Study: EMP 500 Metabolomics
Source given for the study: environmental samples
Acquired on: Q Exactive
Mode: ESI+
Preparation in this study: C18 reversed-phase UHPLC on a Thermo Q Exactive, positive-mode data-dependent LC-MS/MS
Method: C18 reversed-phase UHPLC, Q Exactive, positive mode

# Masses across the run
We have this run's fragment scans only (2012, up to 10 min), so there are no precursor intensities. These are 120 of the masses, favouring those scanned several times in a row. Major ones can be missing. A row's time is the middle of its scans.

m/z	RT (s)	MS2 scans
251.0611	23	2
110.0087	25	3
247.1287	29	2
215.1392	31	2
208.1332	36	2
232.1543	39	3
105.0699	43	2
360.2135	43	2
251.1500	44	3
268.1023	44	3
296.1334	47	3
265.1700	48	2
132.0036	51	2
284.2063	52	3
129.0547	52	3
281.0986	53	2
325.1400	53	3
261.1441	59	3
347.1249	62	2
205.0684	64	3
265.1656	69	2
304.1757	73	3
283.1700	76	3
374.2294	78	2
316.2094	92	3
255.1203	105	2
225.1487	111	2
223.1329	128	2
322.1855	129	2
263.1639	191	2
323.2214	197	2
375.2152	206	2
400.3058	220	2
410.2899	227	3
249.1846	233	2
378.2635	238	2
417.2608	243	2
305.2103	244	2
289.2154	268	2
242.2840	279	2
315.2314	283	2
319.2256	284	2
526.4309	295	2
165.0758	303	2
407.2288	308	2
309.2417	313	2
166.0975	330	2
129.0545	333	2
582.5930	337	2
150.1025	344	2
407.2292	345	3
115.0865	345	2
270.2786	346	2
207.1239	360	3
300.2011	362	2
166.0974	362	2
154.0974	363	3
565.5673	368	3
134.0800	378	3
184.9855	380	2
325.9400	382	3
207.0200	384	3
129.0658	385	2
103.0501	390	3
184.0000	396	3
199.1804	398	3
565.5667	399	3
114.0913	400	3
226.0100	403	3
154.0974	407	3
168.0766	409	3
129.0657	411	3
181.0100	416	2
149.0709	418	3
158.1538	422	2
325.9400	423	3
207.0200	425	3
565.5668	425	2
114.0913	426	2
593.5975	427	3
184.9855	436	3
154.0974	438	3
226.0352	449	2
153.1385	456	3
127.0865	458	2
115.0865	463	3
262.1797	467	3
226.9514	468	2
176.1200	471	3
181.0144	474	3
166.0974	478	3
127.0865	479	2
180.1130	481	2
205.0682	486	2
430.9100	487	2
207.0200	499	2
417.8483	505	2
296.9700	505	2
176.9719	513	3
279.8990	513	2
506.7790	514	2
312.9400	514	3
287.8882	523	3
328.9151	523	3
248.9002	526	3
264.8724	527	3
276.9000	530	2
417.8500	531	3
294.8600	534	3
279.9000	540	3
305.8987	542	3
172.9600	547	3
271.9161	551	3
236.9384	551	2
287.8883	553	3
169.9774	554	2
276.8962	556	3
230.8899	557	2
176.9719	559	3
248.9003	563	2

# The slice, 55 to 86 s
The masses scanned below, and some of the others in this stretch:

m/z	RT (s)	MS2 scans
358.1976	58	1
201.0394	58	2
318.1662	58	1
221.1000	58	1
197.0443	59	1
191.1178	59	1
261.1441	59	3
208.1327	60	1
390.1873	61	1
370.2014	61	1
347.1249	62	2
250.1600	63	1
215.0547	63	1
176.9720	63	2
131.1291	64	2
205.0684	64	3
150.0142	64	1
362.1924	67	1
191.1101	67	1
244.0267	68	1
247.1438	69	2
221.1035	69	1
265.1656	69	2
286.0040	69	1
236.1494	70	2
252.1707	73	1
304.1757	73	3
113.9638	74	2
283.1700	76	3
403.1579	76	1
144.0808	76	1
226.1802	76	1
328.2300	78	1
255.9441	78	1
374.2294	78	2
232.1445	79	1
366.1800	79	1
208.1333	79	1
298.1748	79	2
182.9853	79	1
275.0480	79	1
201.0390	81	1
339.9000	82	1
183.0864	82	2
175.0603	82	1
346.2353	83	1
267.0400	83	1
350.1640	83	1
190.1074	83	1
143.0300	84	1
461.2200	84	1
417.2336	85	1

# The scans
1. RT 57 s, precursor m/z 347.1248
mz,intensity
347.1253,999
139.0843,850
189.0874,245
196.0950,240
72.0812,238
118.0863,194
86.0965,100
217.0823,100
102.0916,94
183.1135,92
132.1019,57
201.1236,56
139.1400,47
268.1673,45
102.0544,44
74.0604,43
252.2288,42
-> Fragments with one fitting formula: 118.0863 C5H12NO2+, 102.0916 C5H12NO+, 102.0544 C4H8NO2+, 86.0965 C5H12N+, 74.0604 C3H8NO+, 72.0812 C4H10N+.

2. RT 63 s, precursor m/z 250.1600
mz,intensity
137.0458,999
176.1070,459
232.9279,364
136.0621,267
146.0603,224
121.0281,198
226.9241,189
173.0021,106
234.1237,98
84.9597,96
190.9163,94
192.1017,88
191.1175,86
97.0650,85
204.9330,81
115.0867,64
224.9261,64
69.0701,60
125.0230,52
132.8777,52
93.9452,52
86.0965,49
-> Fragments with one fitting formula: 115.0867 C5H11N2O+, 69.0701 C5H9+.

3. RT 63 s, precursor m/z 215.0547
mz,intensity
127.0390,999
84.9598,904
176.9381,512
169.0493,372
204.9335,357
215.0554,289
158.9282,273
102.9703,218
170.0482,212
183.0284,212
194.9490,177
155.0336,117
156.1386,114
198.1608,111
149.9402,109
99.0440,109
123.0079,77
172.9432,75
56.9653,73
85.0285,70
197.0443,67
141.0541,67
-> Tentative composition C9H11O6+. Much of the strong signal is not assigned to this ion.

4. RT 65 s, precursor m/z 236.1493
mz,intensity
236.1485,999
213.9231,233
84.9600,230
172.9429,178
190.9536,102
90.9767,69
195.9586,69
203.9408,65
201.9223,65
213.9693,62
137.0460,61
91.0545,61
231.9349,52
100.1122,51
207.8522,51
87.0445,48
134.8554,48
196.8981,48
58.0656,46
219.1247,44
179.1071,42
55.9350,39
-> Reads as inorganic or metal-containing ion.

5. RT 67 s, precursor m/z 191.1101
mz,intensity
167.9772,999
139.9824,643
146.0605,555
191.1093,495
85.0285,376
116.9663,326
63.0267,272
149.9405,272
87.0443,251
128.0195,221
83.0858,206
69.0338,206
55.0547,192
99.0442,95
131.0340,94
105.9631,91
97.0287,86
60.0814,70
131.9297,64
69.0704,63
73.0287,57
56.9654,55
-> Fragments with one fitting formula: 87.0443 C4H7O2+, 83.0858 C6H11+, 73.0287 C3H5O2+, 69.0704 C5H9+, 55.0547 C4H7+.

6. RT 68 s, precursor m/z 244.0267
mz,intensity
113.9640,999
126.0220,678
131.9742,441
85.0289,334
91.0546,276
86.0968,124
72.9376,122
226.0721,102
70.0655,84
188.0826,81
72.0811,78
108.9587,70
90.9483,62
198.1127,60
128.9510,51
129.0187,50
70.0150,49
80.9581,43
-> Tentative formulas, best first: C9H10NO5S+, score 0.69. If right, neutral C9H9NO5S, [M+H]+. If C9H10NO5S+: fragment formulas: 131.9742 C3H2NO3S+, 129.0187 C5H5O4+, 113.9640 C3NO2S+, 108.9587 CHO4S+, 91.0546 C7H7+, 85.0289 C4H5O2+.

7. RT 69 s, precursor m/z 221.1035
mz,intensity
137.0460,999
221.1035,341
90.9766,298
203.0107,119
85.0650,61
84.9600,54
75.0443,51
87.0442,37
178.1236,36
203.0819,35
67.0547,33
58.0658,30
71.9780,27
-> Likely formula C10H12N4O2 ([M+H]+, ion C10H13N4O2+).
Assigned peaks: 221.1035 precursor | 137.0460 C5H5N4O+ loss of C5H8O | 85.0650 C5H9O+ | 75.0443 C3H7O2+
Chance of each structure for C10H12N4O2 [M+H]+: CCC(=O)CCn1cnc2c(=O)[nH]cnc21 (in silico) (14%) | not listed (86%)

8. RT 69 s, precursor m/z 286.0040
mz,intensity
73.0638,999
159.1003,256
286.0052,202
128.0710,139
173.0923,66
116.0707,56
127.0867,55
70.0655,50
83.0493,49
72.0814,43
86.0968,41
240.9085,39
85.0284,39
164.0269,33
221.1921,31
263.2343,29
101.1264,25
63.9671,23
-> No confident match or formula.

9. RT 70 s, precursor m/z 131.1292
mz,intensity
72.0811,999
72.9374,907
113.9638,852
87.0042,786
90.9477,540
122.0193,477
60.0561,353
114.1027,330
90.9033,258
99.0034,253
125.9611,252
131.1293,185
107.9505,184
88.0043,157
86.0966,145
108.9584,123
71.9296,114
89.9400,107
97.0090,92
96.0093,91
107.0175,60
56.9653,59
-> Tentatively Agmatine, N=C(N)NCCCCN or a related isomer (C5H14N4, [M+H]+). Much of the strong signal is not assigned to this ion.

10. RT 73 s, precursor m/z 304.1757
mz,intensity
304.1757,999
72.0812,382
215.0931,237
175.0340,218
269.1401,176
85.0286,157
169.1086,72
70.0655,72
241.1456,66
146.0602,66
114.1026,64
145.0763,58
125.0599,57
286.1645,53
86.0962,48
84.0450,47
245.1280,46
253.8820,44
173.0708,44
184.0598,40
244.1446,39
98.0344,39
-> Tentative composition C14H26NO6+. A better scan would help confirm this.

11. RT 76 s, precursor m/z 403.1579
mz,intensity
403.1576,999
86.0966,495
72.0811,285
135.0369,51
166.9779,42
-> Tentative composition C17H24N4NaO6+. This ion alone may not settle the call.
Assigned peaks: 403.1576 precursor | 86.0966 C5H12N+ | 72.0811 C4H10N+

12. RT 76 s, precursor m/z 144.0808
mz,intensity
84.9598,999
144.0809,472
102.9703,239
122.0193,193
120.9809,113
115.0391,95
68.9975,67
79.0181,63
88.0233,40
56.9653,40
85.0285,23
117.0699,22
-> Tentative composition C10H10N+. Much of the strong signal is not assigned to this ion.

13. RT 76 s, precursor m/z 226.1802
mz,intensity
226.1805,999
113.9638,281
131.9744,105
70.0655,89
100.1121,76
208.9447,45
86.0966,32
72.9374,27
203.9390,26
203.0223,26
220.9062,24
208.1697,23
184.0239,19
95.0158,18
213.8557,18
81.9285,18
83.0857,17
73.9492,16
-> Tentative composition C13H24NO2+. A better scan would help confirm this.

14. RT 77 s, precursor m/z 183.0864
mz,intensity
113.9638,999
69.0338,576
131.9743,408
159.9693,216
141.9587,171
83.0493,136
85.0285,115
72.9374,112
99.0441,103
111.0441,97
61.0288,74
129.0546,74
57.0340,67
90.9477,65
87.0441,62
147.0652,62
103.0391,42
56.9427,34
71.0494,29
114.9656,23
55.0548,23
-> Ion formula C6H15O6+; adduct and structure open. Much of the strong signal is not assigned to this ion.

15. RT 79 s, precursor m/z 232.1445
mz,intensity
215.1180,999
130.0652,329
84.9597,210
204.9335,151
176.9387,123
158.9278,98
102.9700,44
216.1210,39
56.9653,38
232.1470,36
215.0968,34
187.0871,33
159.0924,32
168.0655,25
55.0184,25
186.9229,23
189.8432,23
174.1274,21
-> Tentative composition C13H18N3O+.
Assigned peaks: 232.1470 precursor | 215.1180 C13H15N2O+ loss of NH3 | 130.0652 C9H8N+

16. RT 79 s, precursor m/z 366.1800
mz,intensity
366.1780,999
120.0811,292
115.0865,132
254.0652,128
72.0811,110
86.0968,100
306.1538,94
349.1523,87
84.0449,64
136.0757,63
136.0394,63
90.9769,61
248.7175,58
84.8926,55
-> Fragments with one fitting formula: 120.0811 C8H10N+, 115.0865 C5H11N2O+, 86.0968 C5H12N+, 84.0449 C4H6NO+, 72.0811 C4H10N+. Possible markers: 120.0811 (phenylalanine immonium), 86.0968 (leucine or isoleucine immonium), 84.0449 (glutamate or glutamine fragment).

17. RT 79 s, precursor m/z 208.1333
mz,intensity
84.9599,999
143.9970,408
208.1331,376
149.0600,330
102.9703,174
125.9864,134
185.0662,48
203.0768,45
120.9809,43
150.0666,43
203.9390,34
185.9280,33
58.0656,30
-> Tentative composition C12H18NO2+. Much of the strong signal is not assigned to this ion.

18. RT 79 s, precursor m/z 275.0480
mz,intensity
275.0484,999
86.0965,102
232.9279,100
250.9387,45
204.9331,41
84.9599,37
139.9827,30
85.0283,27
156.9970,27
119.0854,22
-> Fragments with one fitting formula: 85.0283 C4H5O2+.

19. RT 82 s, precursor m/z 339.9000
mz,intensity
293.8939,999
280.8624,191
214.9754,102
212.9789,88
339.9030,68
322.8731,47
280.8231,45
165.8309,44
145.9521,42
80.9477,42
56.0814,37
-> Reads as inorganic or metal-containing ion.

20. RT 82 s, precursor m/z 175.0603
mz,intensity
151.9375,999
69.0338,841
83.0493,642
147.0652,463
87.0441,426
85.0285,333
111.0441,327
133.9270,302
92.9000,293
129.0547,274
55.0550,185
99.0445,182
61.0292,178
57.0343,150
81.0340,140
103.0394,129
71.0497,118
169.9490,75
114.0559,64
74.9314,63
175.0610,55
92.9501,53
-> Likely formula C7H10O5 ([M+H]+, ion C7H11O5+).
Assigned peaks: 175.0610 precursor | 147.0652 C6H11O4+ loss of CO | 129.0547 C6H9O3+ loss of CH2O2 | 111.0441 C6H7O2+ loss of CH2O2 + H2O | 103.0394 C4H7O3+ loss of C3H4O2 | 99.0445 C5H7O2+ loss of C2H4O3 | 87.0441 C4H7O2+ loss of C3H4O3 | 85.0285 C4H5O2+ loss of C3H6O3 | 83.0493 C5H7O+ loss of C2H4O4 | 81.0340 C5H5O+ loss of C2H6O4 | 71.0497 C4H7O+ | 69.0338 C4H5O+ | 61.0292 C2H5O2+ | 57.0343 C3H5O+ | 55.0550 C4H7+
Chance of each structure: O=COC1COC2C(O)COC12 as [M+H]+ (41%) | [2-(3,4-dihydroxyoxolan-2-yl)-2-hydroxyethyl] formate, O=COCC(O)C1OCC(O)C1O as [M+H-H2O]+ (6%) | 3,5,10,11-tetraoxatricyclo[6.2.1.02,6]undecan-7-ol, OC1C2COC(O2)C2OCOC12 as [M+H]+ (6%) | not listed (47%)

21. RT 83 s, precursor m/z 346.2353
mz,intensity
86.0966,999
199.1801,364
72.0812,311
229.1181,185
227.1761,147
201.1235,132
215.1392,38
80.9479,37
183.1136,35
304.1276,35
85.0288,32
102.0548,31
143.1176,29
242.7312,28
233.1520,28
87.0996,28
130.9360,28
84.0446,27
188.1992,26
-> Tentatively Leu-Thr-Ile, CCC(C)C(NC(=O)C(NC(=O)C(N)CC(C)C)C(C)O)C(=O)O or a related isomer (C16H31N3O5, [M+H]+). Class: Polypeptides.
Assigned peaks: 229.1181 C10H17N2O4+ | 227.1761 C12H23N2O2+ | 201.1235 C9H17N2O3+ | 199.1801 C11H23N2O+ | 86.0966 C5H12N+ | 72.0812 C4H10N+

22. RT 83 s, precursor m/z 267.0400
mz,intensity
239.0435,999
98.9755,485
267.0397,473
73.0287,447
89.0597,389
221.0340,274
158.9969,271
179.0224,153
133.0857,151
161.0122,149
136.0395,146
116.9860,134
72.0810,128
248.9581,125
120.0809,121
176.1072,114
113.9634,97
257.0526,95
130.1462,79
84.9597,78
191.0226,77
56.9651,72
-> Reads as metal adduct ion.

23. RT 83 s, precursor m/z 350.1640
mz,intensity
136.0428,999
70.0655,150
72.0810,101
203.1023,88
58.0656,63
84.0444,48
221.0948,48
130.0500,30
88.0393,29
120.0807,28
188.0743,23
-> Fragments with one fitting formula: 72.0810 C4H10N+, 70.0655 C4H8N+, 58.0656 C3H8N+. Possible markers: 70.0655 (proline immonium).

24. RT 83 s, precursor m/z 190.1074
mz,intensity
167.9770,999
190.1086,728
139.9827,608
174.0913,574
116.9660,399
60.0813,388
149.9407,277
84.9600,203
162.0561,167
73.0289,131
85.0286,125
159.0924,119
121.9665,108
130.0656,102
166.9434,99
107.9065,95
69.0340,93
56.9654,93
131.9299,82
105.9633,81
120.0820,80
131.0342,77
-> Tentative composition C8H16NO4+. Much of the strong signal is not assigned to this ion.

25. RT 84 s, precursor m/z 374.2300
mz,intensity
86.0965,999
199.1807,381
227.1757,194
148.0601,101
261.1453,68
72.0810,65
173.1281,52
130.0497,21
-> Tentatively Ile-Ile-Glu, CCC(C)C(N)C(=O)NC(C(=O)NC(CCC(=O)O)C(=O)O)C(C)CC or a related isomer (C17H31N3O6, [M+H]+).
Assigned peaks: 261.1453 C11H21N2O5+ | 227.1757 C12H23N2O2+ | 199.1807 C11H23N2O+ | 173.1281 C8H17N2O2+ | 148.0601 C5H10NO4+ | 86.0965 C5H12N+ | 72.0810 C4H10N+
Chance of each structure for C17H31N3O6 [M+H]+: Ile-Ile-Glu, CCC(C)C(N)C(=O)NC(C(=O)NC(CCC(=O)O)C(=O)O)C(C)CC (16%) | Leu-Leu-Glu, CC(C)CC(N)C(=O)NC(CC(C)C)C(=O)NC(CCC(=O)O)C(=O)O (10%) | Ile-Leu-Glu, CCC(C)C(N)C(=O)NC(CC(C)C)C(=O)NC(CCC(=O)O)C(=O)O (7%) | Leu-Ile-Glu, CCC(C)C(NC(=O)C(N)CC(C)C)C(=O)NC(CCC(=O)O)C(=O)O (5%) | not listed (62%)

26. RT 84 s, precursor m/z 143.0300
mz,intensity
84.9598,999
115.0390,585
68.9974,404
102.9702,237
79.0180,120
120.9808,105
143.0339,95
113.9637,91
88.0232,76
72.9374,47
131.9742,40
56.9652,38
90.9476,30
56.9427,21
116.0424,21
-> Unknown.

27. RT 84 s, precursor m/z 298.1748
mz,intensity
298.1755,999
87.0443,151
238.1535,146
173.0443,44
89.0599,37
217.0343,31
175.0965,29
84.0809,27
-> Precursor loses C2H4O2 to 238.1535. Fragments with one fitting formula: 89.0599 C4H9O2+, 87.0443 C4H7O2+, 84.0809 C5H10N+. Possible markers: 89.0599 (polyethylene glycol unit), 84.0809 (lysine or pipecolate immonium).

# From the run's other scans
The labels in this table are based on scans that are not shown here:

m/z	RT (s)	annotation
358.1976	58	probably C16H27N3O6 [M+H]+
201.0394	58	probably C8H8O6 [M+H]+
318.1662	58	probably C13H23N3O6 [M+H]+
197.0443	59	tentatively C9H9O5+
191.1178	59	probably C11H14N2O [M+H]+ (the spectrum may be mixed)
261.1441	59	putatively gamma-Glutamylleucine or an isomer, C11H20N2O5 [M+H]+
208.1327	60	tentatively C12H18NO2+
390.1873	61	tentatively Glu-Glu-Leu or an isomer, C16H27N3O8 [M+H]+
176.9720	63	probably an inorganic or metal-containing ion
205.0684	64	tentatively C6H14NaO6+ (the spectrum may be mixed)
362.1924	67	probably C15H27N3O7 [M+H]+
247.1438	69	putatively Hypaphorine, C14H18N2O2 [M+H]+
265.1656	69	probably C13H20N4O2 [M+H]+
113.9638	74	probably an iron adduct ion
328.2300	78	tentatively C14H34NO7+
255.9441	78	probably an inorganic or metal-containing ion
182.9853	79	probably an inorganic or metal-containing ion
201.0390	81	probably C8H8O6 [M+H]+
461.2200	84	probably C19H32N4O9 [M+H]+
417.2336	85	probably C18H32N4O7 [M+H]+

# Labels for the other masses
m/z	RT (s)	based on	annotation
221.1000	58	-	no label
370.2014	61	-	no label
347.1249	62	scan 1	no label
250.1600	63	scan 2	no label
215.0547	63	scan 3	tentatively C9H11O6+ (the spectrum may be mixed)
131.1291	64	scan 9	tentatively Agmatine or an isomer, C5H14N4 [M+H]+ (the spectrum may be mixed)
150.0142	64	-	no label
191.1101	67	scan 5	no label
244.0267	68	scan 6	no label
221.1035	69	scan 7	probably C10H12N4O2 [M+H]+
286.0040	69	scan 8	no label
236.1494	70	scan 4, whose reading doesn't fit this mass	no label
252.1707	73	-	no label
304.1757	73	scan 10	tentatively C14H26NO6+
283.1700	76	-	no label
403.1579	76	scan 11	tentatively C17H24N4NaO6+
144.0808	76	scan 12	tentatively C10H10N+ (the spectrum may be mixed)
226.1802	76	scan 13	tentatively C13H24NO2+
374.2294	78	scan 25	tentatively Ile-Ile-Glu or an isomer, C17H31N3O6 [M+H]+
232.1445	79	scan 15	tentatively C13H18N3O+
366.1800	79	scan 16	no label
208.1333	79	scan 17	tentatively C12H18NO2+ (the spectrum may be mixed)
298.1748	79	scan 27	no label
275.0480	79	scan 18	no label
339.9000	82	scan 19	probably an inorganic or metal-containing ion
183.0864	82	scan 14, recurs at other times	probably C6H15O6+ (the spectrum may be mixed) (perhaps background, or a peak's tail)
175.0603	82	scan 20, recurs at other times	probably C7H10O5 [M+H]+ (perhaps background, or a peak's tail)
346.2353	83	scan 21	tentatively Leu-Thr-Ile or an isomer, C16H31N3O5 [M+H]+
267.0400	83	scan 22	probably a metal adduct ion
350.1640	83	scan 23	no label
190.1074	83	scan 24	tentatively C8H16NO4+ (the spectrum may be mixed)
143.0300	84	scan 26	no label